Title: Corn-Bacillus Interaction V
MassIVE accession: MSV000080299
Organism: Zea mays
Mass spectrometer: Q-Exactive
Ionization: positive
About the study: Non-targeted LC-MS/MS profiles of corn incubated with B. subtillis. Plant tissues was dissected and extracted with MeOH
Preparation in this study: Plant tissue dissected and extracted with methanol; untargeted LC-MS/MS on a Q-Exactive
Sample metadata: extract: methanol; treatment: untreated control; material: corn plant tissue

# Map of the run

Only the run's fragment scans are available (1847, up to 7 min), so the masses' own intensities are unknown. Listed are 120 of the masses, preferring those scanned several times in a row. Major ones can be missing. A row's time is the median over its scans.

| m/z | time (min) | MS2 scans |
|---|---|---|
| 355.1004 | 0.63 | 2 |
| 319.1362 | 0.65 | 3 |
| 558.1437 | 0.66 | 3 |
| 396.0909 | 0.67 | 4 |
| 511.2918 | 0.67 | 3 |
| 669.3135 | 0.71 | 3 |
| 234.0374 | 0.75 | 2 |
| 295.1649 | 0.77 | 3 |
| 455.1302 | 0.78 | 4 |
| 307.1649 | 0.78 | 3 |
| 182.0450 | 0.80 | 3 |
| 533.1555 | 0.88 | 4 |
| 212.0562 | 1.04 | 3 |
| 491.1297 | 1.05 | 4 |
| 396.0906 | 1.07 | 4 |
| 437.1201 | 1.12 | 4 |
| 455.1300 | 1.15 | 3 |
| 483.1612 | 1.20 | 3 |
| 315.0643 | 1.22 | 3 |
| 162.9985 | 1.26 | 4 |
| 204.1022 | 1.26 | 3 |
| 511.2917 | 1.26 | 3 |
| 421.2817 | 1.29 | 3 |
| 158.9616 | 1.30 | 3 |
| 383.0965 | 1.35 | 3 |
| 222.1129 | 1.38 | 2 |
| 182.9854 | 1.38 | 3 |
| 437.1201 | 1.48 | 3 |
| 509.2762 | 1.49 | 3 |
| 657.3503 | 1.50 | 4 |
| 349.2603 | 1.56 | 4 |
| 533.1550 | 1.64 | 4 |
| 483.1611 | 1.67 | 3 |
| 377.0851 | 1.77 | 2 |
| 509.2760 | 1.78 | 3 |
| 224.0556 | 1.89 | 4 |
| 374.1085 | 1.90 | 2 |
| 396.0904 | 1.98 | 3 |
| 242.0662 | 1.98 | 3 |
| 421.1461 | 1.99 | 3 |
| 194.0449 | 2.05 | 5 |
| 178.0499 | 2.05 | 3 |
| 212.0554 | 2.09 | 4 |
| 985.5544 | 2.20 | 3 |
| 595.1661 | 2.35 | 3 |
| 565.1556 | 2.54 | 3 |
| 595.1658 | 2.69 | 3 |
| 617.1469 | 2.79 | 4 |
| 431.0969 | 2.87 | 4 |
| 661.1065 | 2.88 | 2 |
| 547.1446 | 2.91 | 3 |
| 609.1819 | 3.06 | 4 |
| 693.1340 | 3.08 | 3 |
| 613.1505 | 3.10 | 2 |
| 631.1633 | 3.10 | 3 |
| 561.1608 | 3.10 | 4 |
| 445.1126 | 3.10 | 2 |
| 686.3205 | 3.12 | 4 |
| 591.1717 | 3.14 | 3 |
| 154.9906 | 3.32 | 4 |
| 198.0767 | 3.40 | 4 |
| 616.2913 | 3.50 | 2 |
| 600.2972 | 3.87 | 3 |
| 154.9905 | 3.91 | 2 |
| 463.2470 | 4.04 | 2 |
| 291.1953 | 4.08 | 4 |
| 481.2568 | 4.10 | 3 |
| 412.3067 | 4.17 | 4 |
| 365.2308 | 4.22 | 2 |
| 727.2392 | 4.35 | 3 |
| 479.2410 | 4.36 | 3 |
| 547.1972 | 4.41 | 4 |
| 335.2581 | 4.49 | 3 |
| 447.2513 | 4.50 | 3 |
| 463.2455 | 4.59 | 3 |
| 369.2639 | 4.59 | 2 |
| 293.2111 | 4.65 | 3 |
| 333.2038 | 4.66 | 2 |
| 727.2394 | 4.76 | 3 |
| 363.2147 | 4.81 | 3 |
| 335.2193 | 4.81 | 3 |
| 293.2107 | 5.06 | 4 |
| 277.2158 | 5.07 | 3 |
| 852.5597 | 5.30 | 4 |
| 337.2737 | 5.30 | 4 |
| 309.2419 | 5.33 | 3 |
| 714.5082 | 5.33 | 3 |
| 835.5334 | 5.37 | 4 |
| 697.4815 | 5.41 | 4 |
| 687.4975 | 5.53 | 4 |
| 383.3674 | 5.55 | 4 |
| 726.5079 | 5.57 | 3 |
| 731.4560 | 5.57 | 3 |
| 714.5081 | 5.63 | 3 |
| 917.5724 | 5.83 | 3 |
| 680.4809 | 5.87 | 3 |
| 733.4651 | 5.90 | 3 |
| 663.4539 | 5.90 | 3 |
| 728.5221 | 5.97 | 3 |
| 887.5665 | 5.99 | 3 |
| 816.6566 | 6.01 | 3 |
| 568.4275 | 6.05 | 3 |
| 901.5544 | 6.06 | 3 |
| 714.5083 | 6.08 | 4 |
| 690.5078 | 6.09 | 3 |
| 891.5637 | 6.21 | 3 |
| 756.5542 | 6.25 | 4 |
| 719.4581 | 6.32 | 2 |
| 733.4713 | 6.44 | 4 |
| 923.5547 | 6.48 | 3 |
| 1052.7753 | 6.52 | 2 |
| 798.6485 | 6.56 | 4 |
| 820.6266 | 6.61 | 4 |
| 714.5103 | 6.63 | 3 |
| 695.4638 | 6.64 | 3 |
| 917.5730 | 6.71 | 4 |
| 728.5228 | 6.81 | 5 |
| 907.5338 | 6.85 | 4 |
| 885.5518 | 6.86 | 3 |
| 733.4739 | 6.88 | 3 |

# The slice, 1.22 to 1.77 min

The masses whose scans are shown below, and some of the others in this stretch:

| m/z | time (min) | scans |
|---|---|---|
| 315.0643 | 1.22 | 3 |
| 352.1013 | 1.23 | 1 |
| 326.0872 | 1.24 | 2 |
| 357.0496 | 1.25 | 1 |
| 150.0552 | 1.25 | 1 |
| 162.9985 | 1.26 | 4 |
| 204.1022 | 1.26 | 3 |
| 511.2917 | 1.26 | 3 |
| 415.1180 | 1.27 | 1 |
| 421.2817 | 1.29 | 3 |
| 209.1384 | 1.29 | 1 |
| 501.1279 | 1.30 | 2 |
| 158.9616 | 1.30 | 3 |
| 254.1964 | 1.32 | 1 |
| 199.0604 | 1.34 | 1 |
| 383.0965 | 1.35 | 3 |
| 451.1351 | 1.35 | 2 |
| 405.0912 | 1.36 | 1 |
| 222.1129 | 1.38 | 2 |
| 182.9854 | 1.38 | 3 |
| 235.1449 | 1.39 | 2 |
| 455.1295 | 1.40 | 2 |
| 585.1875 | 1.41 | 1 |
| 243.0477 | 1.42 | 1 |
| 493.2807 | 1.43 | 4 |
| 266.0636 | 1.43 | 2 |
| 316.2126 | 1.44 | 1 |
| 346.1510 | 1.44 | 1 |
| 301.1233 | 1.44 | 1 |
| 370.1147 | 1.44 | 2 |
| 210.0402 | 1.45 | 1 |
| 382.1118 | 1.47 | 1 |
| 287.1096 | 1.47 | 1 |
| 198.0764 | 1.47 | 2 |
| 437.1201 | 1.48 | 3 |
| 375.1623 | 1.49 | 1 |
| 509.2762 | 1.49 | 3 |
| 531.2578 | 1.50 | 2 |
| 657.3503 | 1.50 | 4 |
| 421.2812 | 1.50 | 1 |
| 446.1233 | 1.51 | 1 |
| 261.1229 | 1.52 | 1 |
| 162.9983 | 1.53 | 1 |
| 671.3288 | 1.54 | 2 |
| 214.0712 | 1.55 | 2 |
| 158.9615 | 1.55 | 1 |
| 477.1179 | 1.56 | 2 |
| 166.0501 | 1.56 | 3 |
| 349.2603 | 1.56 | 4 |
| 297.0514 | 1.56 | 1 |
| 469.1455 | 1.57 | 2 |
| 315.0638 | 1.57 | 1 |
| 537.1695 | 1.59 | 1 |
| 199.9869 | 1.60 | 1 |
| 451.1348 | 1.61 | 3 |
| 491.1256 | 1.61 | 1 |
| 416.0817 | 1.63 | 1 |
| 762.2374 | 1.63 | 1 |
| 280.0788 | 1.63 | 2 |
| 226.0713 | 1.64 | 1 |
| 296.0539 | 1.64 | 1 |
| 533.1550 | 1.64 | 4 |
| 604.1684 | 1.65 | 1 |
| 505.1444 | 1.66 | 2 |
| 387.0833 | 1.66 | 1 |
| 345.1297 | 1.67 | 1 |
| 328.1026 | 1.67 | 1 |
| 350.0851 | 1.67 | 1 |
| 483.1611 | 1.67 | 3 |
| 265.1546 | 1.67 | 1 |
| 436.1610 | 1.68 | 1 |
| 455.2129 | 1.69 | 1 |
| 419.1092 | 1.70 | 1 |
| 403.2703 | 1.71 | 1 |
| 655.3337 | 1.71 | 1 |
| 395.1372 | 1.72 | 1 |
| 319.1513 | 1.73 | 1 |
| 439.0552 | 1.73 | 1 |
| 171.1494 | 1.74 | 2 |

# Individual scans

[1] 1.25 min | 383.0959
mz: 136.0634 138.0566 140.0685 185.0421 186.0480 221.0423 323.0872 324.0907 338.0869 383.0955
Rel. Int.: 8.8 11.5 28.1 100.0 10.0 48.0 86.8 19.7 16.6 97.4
Tentative composition C15H20NaO10+. This scan alone may not settle the call.

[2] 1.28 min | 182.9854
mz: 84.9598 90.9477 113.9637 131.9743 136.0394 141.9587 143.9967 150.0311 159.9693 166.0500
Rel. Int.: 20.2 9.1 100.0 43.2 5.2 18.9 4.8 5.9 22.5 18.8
Reads as inorganic or metal-containing ion.

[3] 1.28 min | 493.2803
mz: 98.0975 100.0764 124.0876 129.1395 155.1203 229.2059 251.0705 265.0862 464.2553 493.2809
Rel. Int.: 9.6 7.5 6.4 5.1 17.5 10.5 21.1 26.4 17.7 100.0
Ion C28H37N4O4+, likely [M+H]+ of C28H36N4O4; structure open.
Structure candidates for C28H36N4O4 [M+H]+, most likely first:
0.35 O=C1C2c3cc(ccc3OC2c2ccc(O)cc2)C2CC(O)=NCCCN1CCCCNCCCN2
0.06 O=C1CC2NCCCNCCCCN(CCCN1)C(=O)C=Cc1ccc(O)c(c1)Oc1ccc2cc1
0.05 O=C1CC2NCCCNCCCCN(CCCN1)C(=O)C1c3c(cccc32)OC1c1ccc(O)cc1
0.54 other
Peak formulas, by exact mass:
m/z 98.0975 C6H12N+
m/z 100.0764 C5H10NO+
m/z 124.0876 C6H10N3+
m/z 129.1395 C7H17N2+
m/z 251.0705 C16H11O3+
m/z 265.0862 C17H13O3+
m/z 464.2553 C27H34N3O4+ (loss of CH3N)
m/z 493.2809 C28H37N4O4+ (precursor)

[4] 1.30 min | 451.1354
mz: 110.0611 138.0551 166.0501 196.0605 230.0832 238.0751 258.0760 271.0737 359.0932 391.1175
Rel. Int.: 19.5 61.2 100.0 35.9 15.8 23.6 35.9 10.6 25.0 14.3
Tentative composition C20H23N2O10+.
Peak formulas, by exact mass:
m/z 110.0611 C6H8NO+
m/z 138.0551 C7H8NO2+
m/z 166.0501 C8H8NO3+
m/z 196.0605 C9H10NO4+
m/z 230.0832 C16H10N2+•
m/z 258.0760 C14H12NO4+ (loss of C6H11NO6)

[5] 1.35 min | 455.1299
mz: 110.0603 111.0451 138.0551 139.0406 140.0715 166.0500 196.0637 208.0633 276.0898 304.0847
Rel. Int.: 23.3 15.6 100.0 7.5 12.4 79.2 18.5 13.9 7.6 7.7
Fragments with one fitting formula: 138.0551 C7H8NO2+, 110.0603 C6H8NO+.

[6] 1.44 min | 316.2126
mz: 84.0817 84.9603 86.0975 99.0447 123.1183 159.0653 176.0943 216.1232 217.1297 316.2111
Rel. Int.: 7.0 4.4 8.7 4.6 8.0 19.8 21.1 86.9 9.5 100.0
Ion C16H30NO5+, likely [M+H]+ of C16H29NO5; structure open. This scan alone may not settle the call.
Structure candidates for C16H29NO5 [M+H]+, most likely first:
0.31 COC(=O)CCC(=O)OCCN1C(C)(C)CC(O)CC1(C)C
0.05 C=C(CC(=O)OC)OOCCN1C(C)(C)CC(O)CC1(C)C
0.03 COC(=O)CCC(=O)OCCN1C(C)(C)CCC(O)C1(C)C
0.61 other
Peak formulas, by exact mass:
m/z 84.0817 C5H10N+
m/z 86.0975 C5H12N+
m/z 99.0447 C5H7O2+
m/z 159.0653 C7H11O4+ (loss of C9H19NO)
m/z 216.1232 C10H18NO4+ (loss of C6H12O)
m/z 316.2111 C16H30NO5+ (precursor)

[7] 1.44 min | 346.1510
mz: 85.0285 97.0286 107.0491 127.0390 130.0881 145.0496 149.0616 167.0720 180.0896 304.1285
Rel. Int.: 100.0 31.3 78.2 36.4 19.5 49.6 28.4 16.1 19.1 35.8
Tentative composition C15H24NO8+. This scan alone may not settle the call.
Structure candidates for C15H20O8 [M+NH4]+, most likely first:
0.34 O=C(O)CCc1ccc(OC2OC(CO)C(O)C(O)C2O)cc1
0.07 COC(=O)Cc1ccc(OC2OC(CO)C(O)C(O)C2O)cc1
0.59 other
Peak formulas, by exact mass:
m/z 85.0285 C4H5O2+
m/z 97.0286 C5H5O2+
m/z 107.0491 C7H7O+
m/z 127.0390 C6H7O3+
m/z 145.0496 C6H9O4+

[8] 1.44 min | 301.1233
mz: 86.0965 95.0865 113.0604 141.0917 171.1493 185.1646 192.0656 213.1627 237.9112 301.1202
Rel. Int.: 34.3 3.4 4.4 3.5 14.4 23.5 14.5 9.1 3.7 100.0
Fragments with one fitting formula: 171.1493 C9H19N2O+, 141.0917 C8H13O2+, 113.0604 C6H9O2+, 86.0965 C5H12N+. Commonly read as 86.0965 (leucine or isoleucine immonium), though other structures fit.

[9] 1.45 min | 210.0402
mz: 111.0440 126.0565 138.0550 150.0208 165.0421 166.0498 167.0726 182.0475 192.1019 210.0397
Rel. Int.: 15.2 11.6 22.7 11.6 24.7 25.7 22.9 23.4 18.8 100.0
Composition C9H8NO5+; not identified further. This scan alone may not settle the call.

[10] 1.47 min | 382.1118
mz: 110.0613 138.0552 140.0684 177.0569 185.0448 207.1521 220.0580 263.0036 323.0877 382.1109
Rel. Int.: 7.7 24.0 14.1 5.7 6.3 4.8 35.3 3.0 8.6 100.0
Neutral losses: C6H10O5 to 220.0580. Fragments with one fitting formula: 138.0552 C7H8NO2+.

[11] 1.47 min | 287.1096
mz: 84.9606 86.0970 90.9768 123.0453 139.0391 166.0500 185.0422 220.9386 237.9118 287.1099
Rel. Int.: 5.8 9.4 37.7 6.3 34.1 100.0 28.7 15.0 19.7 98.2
Tentative composition C11H20NaO7+. This scan alone may not settle the call. Some main peaks are unassigned, so the spectrum may be mixed.

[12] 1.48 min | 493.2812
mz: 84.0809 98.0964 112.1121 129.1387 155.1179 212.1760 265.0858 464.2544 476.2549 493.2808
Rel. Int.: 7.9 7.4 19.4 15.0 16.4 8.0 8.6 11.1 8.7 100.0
[M+H]+ of C28H36N4O4; a weak lead is O=C1C2c3cc(ccc3OC2c2ccc(O)cc2)C2CC(O)=NCCCN1CCCCNCCCN2 or something close to it. Likely class: 2-arylbenzofuran flavonoids.
Structure candidates for C28H36N4O4 [M+H]+, most likely first:
0.42 O=C1C2c3cc(ccc3OC2c2ccc(O)cc2)C2CC(O)=NCCCN1CCCCNCCCN2
0.13 O=C1CC2NCCCNCCCCN(CCCN1)C(=O)C1c3c(cccc32)OC1c1ccc(O)cc1
0.06 O=C1CC2NCCCNCCCCN(CCCN1)C(=O)C=Cc1ccc(O)c(c1)Oc1ccc2cc1
0.39 other
Peak formulas, by exact mass:
m/z 84.0809 C5H10N+
m/z 98.0964 C6H12N+
m/z 112.1121 C7H14N+
m/z 129.1387 C7H17N2+
m/z 155.1179 C8H15N2O+
m/z 212.1760 C11H22N3O+
m/z 265.0858 C17H13O3+
m/z 464.2544 C27H34N3O4+ (loss of CH3N)
m/z 476.2549 C28H34N3O4+ (loss of NH3)
m/z 493.2808 C28H37N4O4+ (precursor)

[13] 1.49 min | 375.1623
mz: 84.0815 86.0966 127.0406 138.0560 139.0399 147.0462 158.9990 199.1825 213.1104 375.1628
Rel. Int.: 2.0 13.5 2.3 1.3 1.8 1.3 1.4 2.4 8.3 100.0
Neutral losses: C6H10O5 to 213.1104. Fragments with one fitting formula: 86.0966 C5H12N+, 84.0815 C5H10N+. Commonly read as 86.0966 (leucine or isoleucine immonium), though other structures fit.

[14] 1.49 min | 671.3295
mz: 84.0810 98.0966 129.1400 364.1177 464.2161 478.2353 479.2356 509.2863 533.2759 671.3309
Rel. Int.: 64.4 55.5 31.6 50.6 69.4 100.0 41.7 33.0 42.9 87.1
Fragments with one fitting formula: 98.0966 C6H12N+, 84.0810 C5H10N+. Commonly read as 84.0810 (lysine or pipecolate immonium), though other structures fit.

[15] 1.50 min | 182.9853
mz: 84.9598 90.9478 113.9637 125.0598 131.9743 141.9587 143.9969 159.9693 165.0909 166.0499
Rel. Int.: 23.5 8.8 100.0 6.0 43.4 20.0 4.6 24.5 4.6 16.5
Reads as inorganic or metal-containing ion.

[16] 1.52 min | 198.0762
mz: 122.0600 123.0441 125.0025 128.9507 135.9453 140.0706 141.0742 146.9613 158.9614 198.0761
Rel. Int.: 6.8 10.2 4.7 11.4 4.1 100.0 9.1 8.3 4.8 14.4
Ion C9H12NO4+, likely [M+H]+ of C9H11NO4; structure open. This scan alone may not settle the call.
Structure candidates for C9H11NO4 [M+H]+, most likely first:
0.15 2-hydroxy-N-(2-hydroxy-4-methoxyphenyl)acetamide, COc1ccc(NC(=O)CO)c(O)c1
0.85 other
Peak formulas, by exact mass:
m/z 122.0600 C7H8NO+ (loss of C2H4O3)
m/z 123.0441 C7H7O2+ (loss of C2H5NO2)
m/z 140.0706 C7H10NO2+ (loss of C2H2O2)
m/z 198.0761 C9H12NO4+ (precursor)

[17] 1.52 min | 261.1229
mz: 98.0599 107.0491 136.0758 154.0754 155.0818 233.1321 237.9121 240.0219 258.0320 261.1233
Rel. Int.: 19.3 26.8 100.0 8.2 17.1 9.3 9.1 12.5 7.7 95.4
[M+H]+ of C14H16N2O3; probably cyclo(tyrosyl-prolyl), O=C1NC(Cc2ccc(O)cc2)C(=O)N2CCCC12 or a near isomer. Likely class: Carboxylic acids and derivatives. This scan alone may not settle the call.
Peak formulas, by exact mass:
m/z 98.0599 C5H8NO+ (loss of C9H9NO2)
m/z 107.0491 C7H7O+ (loss of C7H10N2O2)
m/z 136.0758 C8H10NO+ (loss of C6H7NO2)
m/z 155.0818 C7H11N2O2+ (loss of C7H6O)
m/z 261.1233 C14H17N2O3+ (precursor)

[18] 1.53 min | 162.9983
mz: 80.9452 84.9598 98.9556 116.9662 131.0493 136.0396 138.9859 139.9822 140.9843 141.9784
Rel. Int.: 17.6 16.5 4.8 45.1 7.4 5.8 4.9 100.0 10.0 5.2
Reads as inorganic or metal-containing ion.

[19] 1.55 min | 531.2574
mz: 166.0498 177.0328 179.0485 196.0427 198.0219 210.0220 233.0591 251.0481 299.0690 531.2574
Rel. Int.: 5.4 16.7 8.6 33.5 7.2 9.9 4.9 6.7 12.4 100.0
Ion C28H36N4NaO5+, likely [M+Na]+ of C28H36N4O5; structure open. Another ion of the same compound would help confirm this.
Peak formulas, by exact mass:
m/z 166.0498 C8H8NO3+
m/z 179.0485 C13H7O+
m/z 233.0591 C16H9O2+
m/z 299.0690 C18H12NaO3+
m/z 531.2574 C28H36N4NaO5+ (precursor)

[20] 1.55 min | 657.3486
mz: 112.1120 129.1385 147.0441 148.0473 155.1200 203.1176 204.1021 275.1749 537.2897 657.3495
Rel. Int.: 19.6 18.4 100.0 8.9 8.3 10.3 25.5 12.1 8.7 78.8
Tentative composition C34H49N4O9+.
Structure candidates for C34H48N4O9 [M+H]+, most likely first:
0.11 O=C1CC(c2ccc(O)cc2)NCCCNCCCCN(C(=O)C=Cc2ccc(OC3OC(CO)C(O)C(O)C3O)cc2)CCCN1 (in silico)
0.03 O=C1CC(c2ccc(OC3OC(CO)C(O)C(O)C3O)cc2)NCCCNCCCCN(C(=O)C=Cc2ccc(O)cc2)CCCN1 (in silico)
0.86 other
Peak formulas, by exact mass:
m/z 112.1120 C7H14N+
m/z 129.1385 C7H17N2+
m/z 147.0441 C9H7O2+
m/z 203.1176 C12H15N2O+
m/z 204.1021 C12H14NO2+
m/z 275.1749 C16H23N2O2+
m/z 537.2897 C26H41N4O8+ (loss of C8H8O)
m/z 657.3495 C34H49N4O9+ (precursor)

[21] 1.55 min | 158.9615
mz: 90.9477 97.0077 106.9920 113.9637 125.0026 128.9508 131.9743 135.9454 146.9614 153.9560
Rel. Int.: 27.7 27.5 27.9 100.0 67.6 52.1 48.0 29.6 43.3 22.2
Reads as salt cluster ion.

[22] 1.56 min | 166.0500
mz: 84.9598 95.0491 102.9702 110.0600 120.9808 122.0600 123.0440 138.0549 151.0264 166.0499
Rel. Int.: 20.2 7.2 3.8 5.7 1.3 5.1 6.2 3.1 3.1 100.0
Probably not a sample metabolite as such: calcium adduct ion, CaC2H12N3O3+.

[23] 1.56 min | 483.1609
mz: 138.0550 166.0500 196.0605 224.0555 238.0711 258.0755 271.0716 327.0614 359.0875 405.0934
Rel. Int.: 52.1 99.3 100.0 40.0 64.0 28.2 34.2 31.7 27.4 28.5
Fragments with one fitting formula: 138.0550 C7H8NO2+.

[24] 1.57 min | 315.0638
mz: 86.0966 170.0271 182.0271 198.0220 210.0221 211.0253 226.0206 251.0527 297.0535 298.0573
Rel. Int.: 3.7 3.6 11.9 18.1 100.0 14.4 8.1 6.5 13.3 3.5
Candidate ion formulas, none certain: C12H15N2O6S+, score 0.13. Neutral losses: H2O to 297.0535.

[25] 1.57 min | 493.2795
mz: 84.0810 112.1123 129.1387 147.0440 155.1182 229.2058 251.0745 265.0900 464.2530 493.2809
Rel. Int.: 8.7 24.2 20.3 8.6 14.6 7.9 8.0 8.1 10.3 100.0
[M+H]+ of C28H36N4O4; a weak lead is O=C1C2c3cc(ccc3OC2c2ccc(O)cc2)C2CC(O)=NCCCN1CCCCNCCCN2 or something close to it.
Structure candidates for C28H36N4O4 [M+H]+, most likely first:
0.42 O=C1C2c3cc(ccc3OC2c2ccc(O)cc2)C2CC(O)=NCCCN1CCCCNCCCN2
0.13 O=C1CC2NCCCNCCCCN(CCCN1)C(=O)C1c3c(cccc32)OC1c1ccc(O)cc1
0.06 O=C1CC2NCCCNCCCCN(CCCN1)C(=O)C=Cc1ccc(O)c(c1)Oc1ccc2cc1
0.39 other
Peak formulas, by exact mass:
m/z 84.0810 C5H10N+
m/z 112.1123 C7H14N+
m/z 129.1387 C7H17N2+
m/z 147.0440 C9H7O2+
m/z 155.1182 C8H15N2O+
m/z 464.2530 C27H34N3O4+ (loss of CH3N)
m/z 493.2809 C28H37N4O4+ (precursor)

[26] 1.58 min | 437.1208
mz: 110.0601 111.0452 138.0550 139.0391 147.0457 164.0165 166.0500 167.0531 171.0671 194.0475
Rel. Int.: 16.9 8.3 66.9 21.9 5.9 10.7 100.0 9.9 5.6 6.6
Fragments with one fitting formula: 139.0391 C7H7O3+, 138.0550 C7H8NO2+, 110.0601 C6H8NO+.

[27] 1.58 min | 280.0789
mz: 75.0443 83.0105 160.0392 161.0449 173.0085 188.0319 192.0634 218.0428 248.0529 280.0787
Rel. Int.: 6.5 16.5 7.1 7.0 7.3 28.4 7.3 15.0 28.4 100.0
Tentative composition C11H15NNaO6+. This scan alone may not settle the call.
Peak formulas, by exact mass:
m/z 75.0443 C3H7O2+
m/z 83.0105 C2H4NaO2+ (loss of C9H11NO4)
m/z 160.0392 C9H6NO2+
m/z 161.0449 C6H9O5+ (loss of C5H6NNaO)
m/z 173.0085 C6H5O6+ (loss of C5H10NNa)
m/z 188.0319 C8H7NNaO3+ (loss of C3H8O3)
m/z 192.0634 C8H11NNaO3+ (loss of C3H4O3)
m/z 218.0428 C9H9NNaO4+ (loss of C2H6O2)
m/z 248.0529 C10H11NNaO5+ (loss of CH4O)
m/z 280.0787 C11H15NNaO6+ (precursor)

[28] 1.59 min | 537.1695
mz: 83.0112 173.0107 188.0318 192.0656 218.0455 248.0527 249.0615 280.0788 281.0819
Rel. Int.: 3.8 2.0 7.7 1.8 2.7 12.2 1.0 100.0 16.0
Tentative composition C22H30N2NaO12+.
Peak formulas, by exact mass:
m/z 188.0318 C8H7NNaO3+
m/z 248.0527 C10H11NNaO5+
m/z 280.0788 C11H15NNaO6+

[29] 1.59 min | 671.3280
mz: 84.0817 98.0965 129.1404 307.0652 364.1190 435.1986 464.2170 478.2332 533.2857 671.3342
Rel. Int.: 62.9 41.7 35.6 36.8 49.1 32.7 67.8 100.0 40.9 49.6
Fragments with one fitting formula: 98.0965 C6H12N+.

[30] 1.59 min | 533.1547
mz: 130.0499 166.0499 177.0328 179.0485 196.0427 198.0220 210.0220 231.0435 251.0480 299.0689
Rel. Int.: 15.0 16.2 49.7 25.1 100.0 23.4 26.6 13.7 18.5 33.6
Ion C20H29N4O11S+, likely [M+H]+ of C20H28N4O11S; structure open. Likely class: Carboxylic acids and derivatives.
Peak formulas, by exact mass:
m/z 130.0499 C5H8NO3+
m/z 166.0499 C8H8NO3+
m/z 196.0427 C9H10NO2S+
m/z 198.0220 C8H8NO3S+
m/z 210.0220 C9H8NO3S+
m/z 299.0689 C12H15N2O5S+

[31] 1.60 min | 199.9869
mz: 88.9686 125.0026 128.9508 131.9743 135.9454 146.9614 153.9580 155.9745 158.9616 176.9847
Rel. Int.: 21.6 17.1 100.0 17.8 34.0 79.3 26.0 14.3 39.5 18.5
Reads as inorganic or metal-containing ion.

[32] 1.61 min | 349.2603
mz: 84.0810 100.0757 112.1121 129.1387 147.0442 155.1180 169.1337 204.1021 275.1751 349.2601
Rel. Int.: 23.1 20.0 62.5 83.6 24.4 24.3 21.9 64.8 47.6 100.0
Tentative composition C19H33N4O2+.
Structure candidates for C19H32N4O2 [M+H]+, most likely first:
0.09 8-(4-hydroxyphenyl)-1,5,9,13-tetrazacycloheptadecan-6-one, OC1=NCCCNCCCCNCCCNC(c2ccc(O)cc2)C1 (in silico)
0.04 8-(3-hydroxyphenyl)-1,5,9,13-tetrazacycloheptadecan-6-one, O=C1CC(c2cccc(O)c2)NCCCNCCCCNCCCN1
0.03 NCCCNCCCCNCCCNC(=O)C=Cc1ccc(O)cc1 (in silico)
0.84 other
Peak formulas, by exact mass:
m/z 84.0810 C5H10N+
m/z 100.0757 C5H10NO+
m/z 112.1121 C7H14N+
m/z 129.1387 C7H17N2+
m/z 147.0442 C9H7O2+
m/z 155.1180 C8H15N2O+ (loss of C11H18N2O)
m/z 169.1337 C9H17N2O+ (loss of C10H16N2O)
m/z 204.1021 C12H14NO2+ (loss of C7H19N3)
m/z 275.1751 C16H23N2O2+ (loss of C3H10N2)
m/z 349.2601 C19H33N4O2+ (precursor)

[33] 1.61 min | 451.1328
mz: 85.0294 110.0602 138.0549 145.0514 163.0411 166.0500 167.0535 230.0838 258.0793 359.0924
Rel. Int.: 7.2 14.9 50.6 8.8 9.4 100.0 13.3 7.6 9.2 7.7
Tentative composition C20H23N2O10+. Another ion of the same compound would help confirm this.
Peak formulas, by exact mass:
m/z 85.0294 C4H5O2+
m/z 110.0602 C6H8NO+
m/z 138.0549 C7H8NO2+
m/z 166.0500 C8H8NO3+

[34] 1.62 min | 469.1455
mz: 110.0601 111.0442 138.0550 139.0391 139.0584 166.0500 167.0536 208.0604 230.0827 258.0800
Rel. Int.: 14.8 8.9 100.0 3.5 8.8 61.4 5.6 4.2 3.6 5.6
Reads as metal adduct ion.

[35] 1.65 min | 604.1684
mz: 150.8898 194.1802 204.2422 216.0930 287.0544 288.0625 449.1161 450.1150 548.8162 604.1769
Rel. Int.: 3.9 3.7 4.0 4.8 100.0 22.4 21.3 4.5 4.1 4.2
Candidate ion formulas, none certain: C28H30NO14+, score 0.17.

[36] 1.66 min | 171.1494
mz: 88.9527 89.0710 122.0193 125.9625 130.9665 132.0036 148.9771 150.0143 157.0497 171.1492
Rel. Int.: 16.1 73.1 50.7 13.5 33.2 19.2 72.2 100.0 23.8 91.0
Tentative composition C9H19N2O+. The call may need more than this one scan. Some main peaks are unassigned, so the spectrum may be mixed.

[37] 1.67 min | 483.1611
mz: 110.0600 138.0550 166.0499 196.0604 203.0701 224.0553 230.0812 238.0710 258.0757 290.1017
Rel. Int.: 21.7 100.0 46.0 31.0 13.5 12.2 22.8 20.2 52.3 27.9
Tentative composition C21H27N2O11+.
Peak formulas, by exact mass:
m/z 110.0600 C6H8NO+
m/z 138.0550 C7H8NO2+
m/z 166.0499 C8H8NO3+
m/z 196.0604 C9H10NO4+
m/z 203.0701 C12H11O3+
m/z 224.0553 C10H10NO5+
m/z 230.0812 C13H12NO3+
m/z 238.0710 C11H12NO5+
m/z 258.0757 C14H12NO4+
m/z 290.1017 C15H16NO5+ (loss of C6H11NO6)

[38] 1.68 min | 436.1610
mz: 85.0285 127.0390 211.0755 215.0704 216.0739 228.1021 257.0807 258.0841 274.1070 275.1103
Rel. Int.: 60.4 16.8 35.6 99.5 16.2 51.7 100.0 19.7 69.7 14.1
Ion C21H26NO9+, likely [M+H]+ of C21H25NO9; structure open.
Structure candidates for C21H25NO9 [M+H]+, most likely first:
0.15 NC(Cc1ccc(Oc2ccc(OC3OC(CO)C(O)C(O)C3O)cc2)cc1)C(=O)O (in silico)
0.85 other
Peak formulas, by exact mass:
m/z 85.0285 C4H5O2+
m/z 127.0390 C6H7O3+
m/z 211.0755 C14H11O2+
m/z 215.0704 C13H11O3+
m/z 228.1021 C14H14NO2+
m/z 257.0807 C15H13O4+ (loss of C6H13NO5)
m/z 274.1070 C15H16NO4+ (loss of C6H10O5)

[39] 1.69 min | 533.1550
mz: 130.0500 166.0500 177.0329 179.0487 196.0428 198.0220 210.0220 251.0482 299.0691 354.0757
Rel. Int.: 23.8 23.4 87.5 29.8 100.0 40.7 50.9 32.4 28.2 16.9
Ion C20H29N4O11S+, likely [M+H]+ of C20H28N4O11S; structure open.
Peak formulas, by exact mass:
m/z 130.0500 C5H8NO3+
m/z 166.0500 C8H8NO3+
m/z 196.0428 C9H10NO2S+
m/z 198.0220 C8H8NO3S+
m/z 210.0220 C9H8NO3S+
m/z 299.0691 C12H15N2O5S+
m/z 354.0757 C14H16N3O6S+ (loss of C6H13NO5)

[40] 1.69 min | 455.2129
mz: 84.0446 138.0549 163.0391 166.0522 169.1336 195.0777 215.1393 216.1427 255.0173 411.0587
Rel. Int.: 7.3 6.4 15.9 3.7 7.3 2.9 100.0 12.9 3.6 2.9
Composition C20H31N4O8+; not identified further.
Structure candidates for C20H32N4O9 [M+H-H2O]+, most likely first:
0.21 CC(C)C(NC(=O)C1CCCN1C(=O)C(CCC(=O)O)NC(=O)C(N)CCC(=O)O)C(=O)O (in silico)
0.79 other
Peak formulas, by exact mass:
m/z 84.0446 C4H6NO+
m/z 138.0549 C7H8NO2+
m/z 163.0391 C9H7O3+
m/z 169.1336 C9H17N2O+
m/z 215.1393 C10H19N2O3+

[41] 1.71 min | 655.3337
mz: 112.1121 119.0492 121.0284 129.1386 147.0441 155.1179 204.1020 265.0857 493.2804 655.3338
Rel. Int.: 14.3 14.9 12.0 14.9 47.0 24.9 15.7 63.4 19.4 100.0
Ion C34H47N4O9+, likely [M+H]+ of C34H46N4O9; structure open.
Peak formulas, by exact mass:
m/z 112.1121 C7H14N+
m/z 119.0492 C8H7O+
m/z 121.0284 C7H5O2+
m/z 129.1386 C7H17N2+
m/z 147.0441 C9H7O2+
m/z 155.1179 C8H15N2O+
m/z 204.1020 C12H14NO2+
m/z 265.0857 C17H13O3+
m/z 655.3338 C34H47N4O9+ (precursor)

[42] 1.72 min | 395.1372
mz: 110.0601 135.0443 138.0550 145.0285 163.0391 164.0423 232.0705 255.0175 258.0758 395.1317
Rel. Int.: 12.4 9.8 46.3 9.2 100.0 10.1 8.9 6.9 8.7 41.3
Fragments with one fitting formula: 138.0550 C7H8NO2+, 110.0601 C6H8NO+.

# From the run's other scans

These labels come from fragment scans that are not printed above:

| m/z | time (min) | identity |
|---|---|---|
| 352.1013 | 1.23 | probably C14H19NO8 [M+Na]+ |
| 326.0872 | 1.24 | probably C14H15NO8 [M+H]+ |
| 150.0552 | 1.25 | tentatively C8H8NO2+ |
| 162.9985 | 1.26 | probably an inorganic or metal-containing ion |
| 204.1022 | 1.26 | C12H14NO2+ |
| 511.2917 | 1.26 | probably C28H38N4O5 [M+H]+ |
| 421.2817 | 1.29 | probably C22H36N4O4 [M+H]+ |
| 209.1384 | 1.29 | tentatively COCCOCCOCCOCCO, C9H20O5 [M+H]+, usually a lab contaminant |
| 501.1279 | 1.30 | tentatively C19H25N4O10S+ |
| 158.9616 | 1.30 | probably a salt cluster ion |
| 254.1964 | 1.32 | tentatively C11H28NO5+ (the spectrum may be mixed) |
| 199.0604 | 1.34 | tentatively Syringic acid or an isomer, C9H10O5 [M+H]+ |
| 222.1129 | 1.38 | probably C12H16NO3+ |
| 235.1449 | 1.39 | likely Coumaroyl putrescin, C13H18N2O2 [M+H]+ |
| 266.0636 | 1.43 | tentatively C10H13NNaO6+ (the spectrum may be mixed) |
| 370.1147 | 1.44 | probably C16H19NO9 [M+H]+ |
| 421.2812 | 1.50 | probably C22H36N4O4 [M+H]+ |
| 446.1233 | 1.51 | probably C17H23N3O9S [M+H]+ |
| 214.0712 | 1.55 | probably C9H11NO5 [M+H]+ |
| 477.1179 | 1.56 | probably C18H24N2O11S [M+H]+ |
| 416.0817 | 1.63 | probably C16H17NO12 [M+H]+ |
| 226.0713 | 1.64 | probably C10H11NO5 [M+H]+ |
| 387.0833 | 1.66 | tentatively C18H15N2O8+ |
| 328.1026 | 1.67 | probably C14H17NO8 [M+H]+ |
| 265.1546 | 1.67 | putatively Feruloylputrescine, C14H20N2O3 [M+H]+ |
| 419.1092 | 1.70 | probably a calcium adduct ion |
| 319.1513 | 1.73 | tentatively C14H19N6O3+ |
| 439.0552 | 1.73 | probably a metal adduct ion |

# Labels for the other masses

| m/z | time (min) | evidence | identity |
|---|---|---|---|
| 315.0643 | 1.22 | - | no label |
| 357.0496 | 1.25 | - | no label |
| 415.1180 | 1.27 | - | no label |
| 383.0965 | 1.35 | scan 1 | tentatively C15H20NaO10+ |
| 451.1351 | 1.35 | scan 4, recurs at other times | tentatively C20H23N2O10+ (perhaps background, or a peak's tail) |
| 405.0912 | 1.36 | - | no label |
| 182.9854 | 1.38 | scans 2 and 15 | probably an inorganic or metal-containing ion |
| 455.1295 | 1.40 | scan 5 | no label |
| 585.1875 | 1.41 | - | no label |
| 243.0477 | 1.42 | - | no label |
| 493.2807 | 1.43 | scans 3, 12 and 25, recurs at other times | tentatively O=C1C2c3cc(ccc3OC2c2ccc(O)cc2)C2CC(O)=NCCCN1CCCCNCCCN2 or an isomer, C28H36N4O4 [M+H]+ (perhaps background, or a peak's tail) |
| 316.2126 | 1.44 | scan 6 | probably C16H29NO5 [M+H]+ |
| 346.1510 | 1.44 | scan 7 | tentatively C15H24NO8+ |
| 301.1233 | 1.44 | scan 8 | no label |
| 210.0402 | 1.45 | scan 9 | probably C9H8NO5+ |
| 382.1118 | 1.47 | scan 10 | no label |
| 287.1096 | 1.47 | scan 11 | tentatively C11H20NaO7+ (the spectrum may be mixed) |
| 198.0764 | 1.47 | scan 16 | probably C9H11NO4 [M+H]+ |
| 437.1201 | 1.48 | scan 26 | no label |
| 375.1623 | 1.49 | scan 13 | no label |
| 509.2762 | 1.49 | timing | probably [M+H]+ of the molecule that gives 531.2578 (C28H36N4O5) |
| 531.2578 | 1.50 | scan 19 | probably C28H36N4O5 [M+Na]+ |
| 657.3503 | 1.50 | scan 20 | tentatively C34H49N4O9+ |
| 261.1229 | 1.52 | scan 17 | likely cyclo(tyrosyl-prolyl) or an isomer, C14H16N2O3 [M+H]+ |
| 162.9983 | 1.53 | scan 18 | probably an inorganic or metal-containing ion |
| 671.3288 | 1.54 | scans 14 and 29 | no label |
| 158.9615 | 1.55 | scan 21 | probably a salt cluster ion |
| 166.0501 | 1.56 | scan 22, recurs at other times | probably a calcium adduct ion (perhaps background, or a peak's tail) |
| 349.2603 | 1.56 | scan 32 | tentatively C19H33N4O2+ |
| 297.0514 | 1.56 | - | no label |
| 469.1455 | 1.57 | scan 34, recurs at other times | probably a metal adduct ion (perhaps background, or a peak's tail) |
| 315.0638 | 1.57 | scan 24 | no label |
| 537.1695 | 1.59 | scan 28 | tentatively C22H30N2NaO12+ |
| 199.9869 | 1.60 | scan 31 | probably an inorganic or metal-containing ion |
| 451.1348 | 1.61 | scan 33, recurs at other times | tentatively C20H23N2O10+ (perhaps background, or a peak's tail) |
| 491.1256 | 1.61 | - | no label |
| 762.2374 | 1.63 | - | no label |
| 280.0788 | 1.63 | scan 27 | tentatively C11H15NNaO6+ |
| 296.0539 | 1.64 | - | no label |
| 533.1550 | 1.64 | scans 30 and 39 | probably C20H28N4O11S [M+H]+ |
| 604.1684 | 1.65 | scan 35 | no label |
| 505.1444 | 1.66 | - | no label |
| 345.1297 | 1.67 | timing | probably [M+NH4]+ of the molecule that gives 328.1026 (C14H17NO8) |
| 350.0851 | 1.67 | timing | probably [M+Na]+ of the molecule that gives 328.1026 (C14H17NO8) |
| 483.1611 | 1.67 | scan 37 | tentatively C21H27N2O11+ |
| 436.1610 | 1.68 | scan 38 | probably C21H25NO9 [M+H]+ |
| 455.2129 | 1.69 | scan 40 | C20H31N4O8+ |
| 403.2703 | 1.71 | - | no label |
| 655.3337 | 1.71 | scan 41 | probably C34H46N4O9 [M+H]+ |
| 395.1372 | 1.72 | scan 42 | no label |
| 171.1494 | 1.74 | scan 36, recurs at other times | tentatively C9H19N2O+ (the spectrum may be mixed) (perhaps background, or a peak's tail) |

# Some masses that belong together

- At 1.50 min, 2 masses probably come from one molecule, C28H36N4O5: 531.2578 [M+Na]+ and 509.2762 [M+H]+.
- At 1.67 min, 3 masses probably come from one molecule, C14H17NO8: 328.1026 [M+H]+, 350.0851 [M+Na]+ and 345.1297 [M+NH4]+.